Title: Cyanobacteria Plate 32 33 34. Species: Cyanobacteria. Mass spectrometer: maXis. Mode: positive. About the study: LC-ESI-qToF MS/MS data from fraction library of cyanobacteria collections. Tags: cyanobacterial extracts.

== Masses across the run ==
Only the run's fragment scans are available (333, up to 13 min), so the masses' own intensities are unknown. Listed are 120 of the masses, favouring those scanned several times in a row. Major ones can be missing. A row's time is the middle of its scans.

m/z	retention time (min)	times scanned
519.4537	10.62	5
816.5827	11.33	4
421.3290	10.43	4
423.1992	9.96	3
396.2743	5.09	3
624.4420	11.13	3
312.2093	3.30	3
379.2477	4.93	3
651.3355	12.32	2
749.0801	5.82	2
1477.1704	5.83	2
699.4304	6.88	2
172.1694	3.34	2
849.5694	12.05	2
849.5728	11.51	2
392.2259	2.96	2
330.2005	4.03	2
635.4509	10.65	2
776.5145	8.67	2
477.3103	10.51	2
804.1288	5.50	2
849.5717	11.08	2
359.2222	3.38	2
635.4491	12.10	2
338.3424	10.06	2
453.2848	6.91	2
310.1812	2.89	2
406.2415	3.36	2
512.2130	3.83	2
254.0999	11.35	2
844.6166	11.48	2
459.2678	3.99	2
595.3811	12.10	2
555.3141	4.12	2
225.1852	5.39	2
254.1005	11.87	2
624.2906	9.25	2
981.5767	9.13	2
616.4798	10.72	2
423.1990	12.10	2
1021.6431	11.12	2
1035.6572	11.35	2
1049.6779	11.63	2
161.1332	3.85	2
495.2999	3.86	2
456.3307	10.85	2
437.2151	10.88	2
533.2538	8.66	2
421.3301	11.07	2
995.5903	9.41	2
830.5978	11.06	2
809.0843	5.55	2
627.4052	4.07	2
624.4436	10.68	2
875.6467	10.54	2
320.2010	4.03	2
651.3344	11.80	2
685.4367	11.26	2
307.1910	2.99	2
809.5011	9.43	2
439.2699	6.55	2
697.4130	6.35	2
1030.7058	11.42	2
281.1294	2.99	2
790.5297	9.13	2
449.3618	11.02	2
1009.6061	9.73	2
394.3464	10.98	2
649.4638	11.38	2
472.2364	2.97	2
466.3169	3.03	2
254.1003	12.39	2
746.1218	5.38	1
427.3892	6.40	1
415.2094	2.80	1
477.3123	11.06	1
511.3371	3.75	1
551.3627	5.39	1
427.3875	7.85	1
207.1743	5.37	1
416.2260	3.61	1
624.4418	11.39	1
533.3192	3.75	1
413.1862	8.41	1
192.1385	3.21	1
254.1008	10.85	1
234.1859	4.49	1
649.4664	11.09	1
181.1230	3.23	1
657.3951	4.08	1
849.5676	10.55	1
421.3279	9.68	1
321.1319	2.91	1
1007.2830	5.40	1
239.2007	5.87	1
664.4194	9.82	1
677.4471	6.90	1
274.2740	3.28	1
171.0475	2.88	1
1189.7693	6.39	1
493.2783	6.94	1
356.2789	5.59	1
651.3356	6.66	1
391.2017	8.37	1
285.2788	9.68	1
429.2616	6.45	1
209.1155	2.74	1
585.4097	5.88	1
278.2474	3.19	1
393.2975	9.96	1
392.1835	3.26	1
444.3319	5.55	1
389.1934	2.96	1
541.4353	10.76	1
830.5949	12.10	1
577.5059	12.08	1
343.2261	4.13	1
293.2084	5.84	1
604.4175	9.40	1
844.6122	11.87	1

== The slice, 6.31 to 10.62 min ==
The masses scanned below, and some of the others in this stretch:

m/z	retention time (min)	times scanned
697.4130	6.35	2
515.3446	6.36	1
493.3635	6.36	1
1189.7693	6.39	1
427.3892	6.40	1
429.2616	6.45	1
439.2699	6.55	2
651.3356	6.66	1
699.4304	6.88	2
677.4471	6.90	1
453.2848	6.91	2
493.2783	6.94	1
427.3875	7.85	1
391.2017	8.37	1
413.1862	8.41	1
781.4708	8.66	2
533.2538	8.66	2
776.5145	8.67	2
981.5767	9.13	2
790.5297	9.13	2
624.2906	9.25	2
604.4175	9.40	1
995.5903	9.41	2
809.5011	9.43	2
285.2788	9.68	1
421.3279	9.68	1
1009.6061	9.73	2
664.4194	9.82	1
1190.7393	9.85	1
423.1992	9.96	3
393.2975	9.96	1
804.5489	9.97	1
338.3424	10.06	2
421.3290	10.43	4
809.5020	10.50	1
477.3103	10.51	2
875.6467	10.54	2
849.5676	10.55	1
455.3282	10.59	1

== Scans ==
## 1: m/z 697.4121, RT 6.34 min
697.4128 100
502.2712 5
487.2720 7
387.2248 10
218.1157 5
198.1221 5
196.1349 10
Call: Tentative composition C36H58N4NaO8+. A better scan would help confirm this.
Peak formulas, by exact mass: m/z 697.4128 C36H58N4NaO8+ (precursor); m/z 218.1157 C11H17NNaO2+; m/z 198.1221 C7H17N3NaO2+
Structure candidates for C36H58N4O8 [M+Na]+, most likely first: Veraguamide H, C#CCCCC1OC(=O)C(C(C)C)N(C)C(=O)C2CCCN2C(=O)C(C(C)C)OC(=O)C(C(C)C)N(C)C(=O)C(C(C)C)NC(=O)C1C: 0.32; not listed: 0.68

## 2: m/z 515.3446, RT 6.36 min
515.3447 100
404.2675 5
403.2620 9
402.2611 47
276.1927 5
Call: Ion formula C28H48N2NaO5+; adduct and structure open. Likely class: Carboxylic acids and derivatives. This ion alone may not settle the call.
Peak formulas, by exact mass: m/z 515.3447 C28H48N2NaO5+ (precursor); m/z 276.1927 C15H27NNaO2+

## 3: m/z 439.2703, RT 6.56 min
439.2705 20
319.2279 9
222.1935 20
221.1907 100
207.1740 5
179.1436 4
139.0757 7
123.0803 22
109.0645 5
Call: Tentative composition C24H39O7+.
Peak formulas, by exact mass: m/z 439.2705 C24H39O7+ (precursor); m/z 319.2279 C20H31O3+; m/z 221.1907 C15H25O+; m/z 207.1740 C14H23O+; m/z 179.1436 C12H19O+; m/z 139.0757 C8H11O2+; m/z 123.0803 C8H11O+; m/z 109.0645 C7H9O+

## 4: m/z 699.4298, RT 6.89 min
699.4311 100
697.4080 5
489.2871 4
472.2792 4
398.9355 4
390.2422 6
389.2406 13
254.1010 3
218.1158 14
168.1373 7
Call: Ranked ion formulas (unconfirmed): C43H54F3N4O+ 0.30; C42H56FN4O4+ 0.12. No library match.

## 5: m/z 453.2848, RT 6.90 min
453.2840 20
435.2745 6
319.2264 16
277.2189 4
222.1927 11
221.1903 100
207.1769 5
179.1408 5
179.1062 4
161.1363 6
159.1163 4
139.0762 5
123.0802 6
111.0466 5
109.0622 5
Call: Tentative composition C25H41O7+.
Peak formulas, by exact mass: m/z 453.2840 C25H41O7+ (precursor); m/z 435.2745 C25H39O6+ loss of H2O; m/z 319.2264 C20H31O3+; m/z 221.1903 C15H25O+; m/z 179.1062 C11H15O2+; m/z 159.1163 C12H15+; m/z 139.0762 C8H11O2+; m/z 123.0802 C8H11O+

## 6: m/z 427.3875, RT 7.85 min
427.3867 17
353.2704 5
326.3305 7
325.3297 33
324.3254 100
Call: Tentatively carboxymethyl-dimethyl-[3-(octadecanoylamino)propyl]azanium, CCCCCCCCCCCCCCCCCC(=O)NCCC[N+](C)(C)CC(=O)[O-] or a related isomer (C25H50N2O3, [M+H]+).
Peak formulas, by exact mass: m/z 427.3867 C25H51N2O3+ (precursor); m/z 324.3254 C21H42NO+
Structure candidates for C25H50N2O3 [M+H]+, most likely first: carboxymethyl-dimethyl-[3-(octadecanoylamino)propyl]azanium, CCCCCCCCCCCCCCCCCC(=O)NCCC[N+](C)(C)CC(=O)[O-]: 0.40; CC(C)CCCCCCCCCCCCCCC(=O)NCCC[N+](C)(C)CC(=O)[O-]: 0.06; not listed: 0.54

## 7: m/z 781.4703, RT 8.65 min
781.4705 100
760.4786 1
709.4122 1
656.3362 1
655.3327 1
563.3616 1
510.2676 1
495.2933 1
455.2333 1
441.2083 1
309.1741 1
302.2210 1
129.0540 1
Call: Ion C40H70NaO13+, likely [M+Na]+ of C40H70O13; structure open. This ion alone may not settle the call.
Peak formulas, by exact mass: m/z 781.4705 C40H70NaO13+ (precursor); m/z 656.3362 C31H53NaO13+•; m/z 655.3327 C31H52NaO13+; m/z 441.2083 C20H34NaO9+; m/z 129.0540 C6H9O3+

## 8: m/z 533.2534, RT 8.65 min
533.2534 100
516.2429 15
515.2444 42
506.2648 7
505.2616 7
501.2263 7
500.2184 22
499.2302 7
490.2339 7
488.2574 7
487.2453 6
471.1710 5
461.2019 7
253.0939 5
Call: Tentative composition C33H33N4O3+.
Peak formulas, by exact mass: m/z 533.2534 C33H33N4O3+ (precursor); m/z 515.2444 C33H31N4O2+ loss of H2O; m/z 505.2616 C32H33N4O2+ loss of CO; m/z 501.2263 C32H29N4O2+ loss of CH4O; m/z 500.2184 C32H28N4O2+•; m/z 490.2339 C31H30N4O2+•; m/z 488.2574 C32H32N4O+•

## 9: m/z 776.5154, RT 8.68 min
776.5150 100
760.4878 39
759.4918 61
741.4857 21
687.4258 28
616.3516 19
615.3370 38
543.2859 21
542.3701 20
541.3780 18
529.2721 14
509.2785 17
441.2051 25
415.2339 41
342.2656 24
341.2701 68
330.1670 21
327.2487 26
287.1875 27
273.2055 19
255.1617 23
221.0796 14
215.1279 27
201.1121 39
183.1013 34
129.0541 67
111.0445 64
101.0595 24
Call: Tentative composition C40H74NO13+.
Peak formulas, by exact mass: m/z 776.5150 C40H74NO13+ (precursor); m/z 760.4878 C39H70NO13+ loss of CH4; m/z 759.4918 C40H71O13+ loss of NH3; m/z 542.3701 C29H52NO8+; m/z 415.2339 C21H35O8+; m/z 342.2656 C19H36NO4+; m/z 341.2701 C20H37O4+; m/z 330.1670 C16H26O7+•; m/z 287.1875 C18H25NO2+•; m/z 273.2055 C15H29O4+; m/z 255.1617 C17H21NO+•; m/z 221.0796 C12H13O4+; m/z 215.1279 C11H19O4+; m/z 201.1121 C10H17O4+; m/z 183.1013 C10H15O3+; m/z 129.0541 C6H9O3+; m/z 111.0445 C6H7O2+; m/z 101.0595 C5H9O2+

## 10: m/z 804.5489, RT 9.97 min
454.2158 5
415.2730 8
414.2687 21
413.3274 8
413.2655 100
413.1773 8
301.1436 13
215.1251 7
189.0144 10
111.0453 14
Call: Tentative composition C48H76NaO8+. What was isolated is the M+1 isotope of that ion.

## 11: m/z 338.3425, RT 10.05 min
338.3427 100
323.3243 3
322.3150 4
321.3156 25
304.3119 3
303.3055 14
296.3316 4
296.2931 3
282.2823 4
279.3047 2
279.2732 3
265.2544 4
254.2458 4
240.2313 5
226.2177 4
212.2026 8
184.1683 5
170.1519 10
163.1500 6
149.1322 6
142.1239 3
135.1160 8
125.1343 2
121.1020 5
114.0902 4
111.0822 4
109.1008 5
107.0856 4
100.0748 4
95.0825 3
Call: A weak lead: FA 22:1 amide, C22H43NO, [M+H]+.
Peak formulas, by exact mass: m/z 338.3427 C22H44NO+ (precursor); m/z 321.3156 C22H41O+ loss of NH3; m/z 303.3055 C22H39+ loss of H2O + NH3; m/z 296.3316 C20H42N+ loss of C2H2O; m/z 296.2931 C19H38NO+ loss of C3H6; m/z 279.3047 C20H39+ loss of C2H5NO; m/z 240.2313 C15H30NO+ loss of C7H14; m/z 226.2177 C14H28NO+; m/z 184.1683 C11H22NO+; m/z 149.1322 C11H17+; m/z 135.1160 C10H15+; m/z 121.1020 C9H13+; m/z 114.0902 C6H12NO+; m/z 109.1008 C8H13+; m/z 107.0856 C8H11+; m/z 100.0748 C5H10NO+

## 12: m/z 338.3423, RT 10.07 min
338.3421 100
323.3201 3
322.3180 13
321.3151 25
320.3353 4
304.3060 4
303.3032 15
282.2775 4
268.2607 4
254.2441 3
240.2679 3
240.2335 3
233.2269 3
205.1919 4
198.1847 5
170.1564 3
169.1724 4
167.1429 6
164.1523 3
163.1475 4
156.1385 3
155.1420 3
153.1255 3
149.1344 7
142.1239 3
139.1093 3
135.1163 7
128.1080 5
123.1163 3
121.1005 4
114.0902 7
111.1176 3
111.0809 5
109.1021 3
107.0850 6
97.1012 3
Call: Ion C22H44NO+, likely [M+H]+ of C22H43NO; structure open. Likely class: Fatty Acyls.
Peak formulas, by exact mass: m/z 338.3421 C22H44NO+ (precursor); m/z 321.3151 C22H41O+ loss of NH3; m/z 303.3032 C22H39+ loss of H2O + NH3; m/z 282.2775 C18H36NO+ loss of C4H8; m/z 240.2679 C16H34N+ loss of C6H10O; m/z 240.2335 C15H30NO+ loss of C7H14; m/z 198.1847 C12H24NO+; m/z 167.1429 C11H19O+; m/z 163.1475 C12H19+; m/z 156.1385 C9H18NO+; m/z 155.1420 C10H19O+; m/z 135.1163 C10H15+; m/z 128.1080 C7H14NO+; m/z 123.1163 C9H15+; m/z 121.1005 C9H13+; m/z 114.0902 C6H12NO+; m/z 111.1176 C8H15+; m/z 111.0809 C7H11O+; m/z 109.1021 C8H13+; m/z 107.0850 C8H11+; m/z 97.1012 C7H13+

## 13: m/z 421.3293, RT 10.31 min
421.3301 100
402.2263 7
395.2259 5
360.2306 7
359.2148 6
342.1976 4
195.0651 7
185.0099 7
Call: Tentative composition C24H46NaO4+. A better scan would help confirm this.

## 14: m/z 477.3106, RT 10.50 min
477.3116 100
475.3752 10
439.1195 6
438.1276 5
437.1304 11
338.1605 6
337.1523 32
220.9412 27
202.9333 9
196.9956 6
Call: Ion formula C26H47NaO4P+; adduct and structure open. A better scan would help confirm this.

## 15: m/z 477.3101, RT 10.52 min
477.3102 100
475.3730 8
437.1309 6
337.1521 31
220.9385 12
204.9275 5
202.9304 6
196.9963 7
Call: Ion C26H47NaO4P+, likely [M+Na]+ of C26H47O4P; structure open. A better scan would help confirm this.
Peak formulas, by exact mass: m/z 477.3102 C26H47NaO4P+ (precursor); m/z 337.1521 C16H27NaO4P+; m/z 196.9963 C6H7NaO4P+
Structure candidates for C26H47O4P [M+Na]+, most likely first: didecyl phenyl phosphate, CCCCCCCCCCOP(=O)(OCCCCCCCCCC)Oc1ccccc1: 0.16; bis(8-methylnonyl) phenyl phosphate, CC(C)CCCCCCCOP(=O)(OCCCCCCCC(C)C)Oc1ccccc1: 0.13; (4-hydroxyphenyl) bis(8-methylnonyl) phosphite, CC(C)CCCCCCCOP(OCCCCCCCC(C)C)Oc1ccc(O)cc1: 0.03; not listed: 0.68

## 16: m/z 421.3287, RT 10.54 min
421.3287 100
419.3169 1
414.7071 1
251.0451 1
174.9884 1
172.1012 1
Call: Tentative composition C24H46NaO4+.

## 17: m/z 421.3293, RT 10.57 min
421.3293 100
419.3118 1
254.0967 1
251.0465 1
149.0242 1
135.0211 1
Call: Tentative composition C24H46NaO4+.

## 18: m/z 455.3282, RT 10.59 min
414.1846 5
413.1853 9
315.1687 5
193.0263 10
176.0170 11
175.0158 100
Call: Ion C26H48O4P+, likely [M+H]+ of C26H47O4P; structure open. This ion alone may not settle the call.
Peak formulas, by exact mass: m/z 175.0158 C6H8O4P+

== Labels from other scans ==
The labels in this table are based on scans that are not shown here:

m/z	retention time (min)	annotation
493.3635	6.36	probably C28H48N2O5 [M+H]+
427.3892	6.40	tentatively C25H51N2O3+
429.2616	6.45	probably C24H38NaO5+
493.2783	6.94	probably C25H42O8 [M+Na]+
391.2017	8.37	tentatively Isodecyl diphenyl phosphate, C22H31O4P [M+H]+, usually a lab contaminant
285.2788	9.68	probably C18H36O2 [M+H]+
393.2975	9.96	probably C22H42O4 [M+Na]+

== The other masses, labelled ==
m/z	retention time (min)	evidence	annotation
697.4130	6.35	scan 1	tentatively C36H58N4NaO8+
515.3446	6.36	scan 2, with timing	probably [M+Na]+ of the molecule that gives 493.3635 (C28H48N2O5)
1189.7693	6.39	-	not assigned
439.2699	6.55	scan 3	tentatively C24H39O7+
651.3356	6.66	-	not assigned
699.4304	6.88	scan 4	not assigned
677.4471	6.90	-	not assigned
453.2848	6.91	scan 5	tentatively C25H41O7+
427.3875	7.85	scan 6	tentatively carboxymethyl-dimethyl-[3-(octadecanoylamino)propyl]azanium or an isomer, C25H50N2O3 [M+H]+, usually a lab contaminant
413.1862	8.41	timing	probably [M+Na]+ of the molecule that gives 391.2017 (tentatively Isodecyl diphenyl phosphate), usually a lab contaminant
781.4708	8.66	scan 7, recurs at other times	probably C40H70O13 [M+Na]+ (perhaps background, or a peak's tail)
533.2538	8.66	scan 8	tentatively C33H33N4O3+
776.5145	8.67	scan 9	tentatively C40H74NO13+
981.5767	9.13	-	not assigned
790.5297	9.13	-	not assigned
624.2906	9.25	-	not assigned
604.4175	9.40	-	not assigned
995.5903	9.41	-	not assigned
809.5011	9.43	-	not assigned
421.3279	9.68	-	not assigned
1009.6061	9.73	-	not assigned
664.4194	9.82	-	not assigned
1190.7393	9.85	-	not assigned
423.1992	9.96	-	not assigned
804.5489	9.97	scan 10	perhaps an isotope peak of C48H76NaO8+
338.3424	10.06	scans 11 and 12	tentatively FA 22:1 amide, C22H43NO [M+H]+, usually a lab contaminant
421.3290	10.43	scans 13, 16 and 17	tentatively C24H46NaO4+
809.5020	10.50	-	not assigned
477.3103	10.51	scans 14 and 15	probably C26H47O4P [M+Na]+
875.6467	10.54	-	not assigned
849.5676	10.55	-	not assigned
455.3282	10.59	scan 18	probably C26H47O4P [M+H]+

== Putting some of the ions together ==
- At 6.36 min, 2 masses probably come from one molecule, C28H48N2O5: 493.3635 [M+H]+ and 515.3446 [M+Na]+.
- At 8.37 min, 2 masses probably come from one molecule, tentatively Isodecyl diphenyl phosphate (C22H31O4P), usually a lab contaminant: 391.2017 [M+H]+ and 413.1862 [M+Na]+.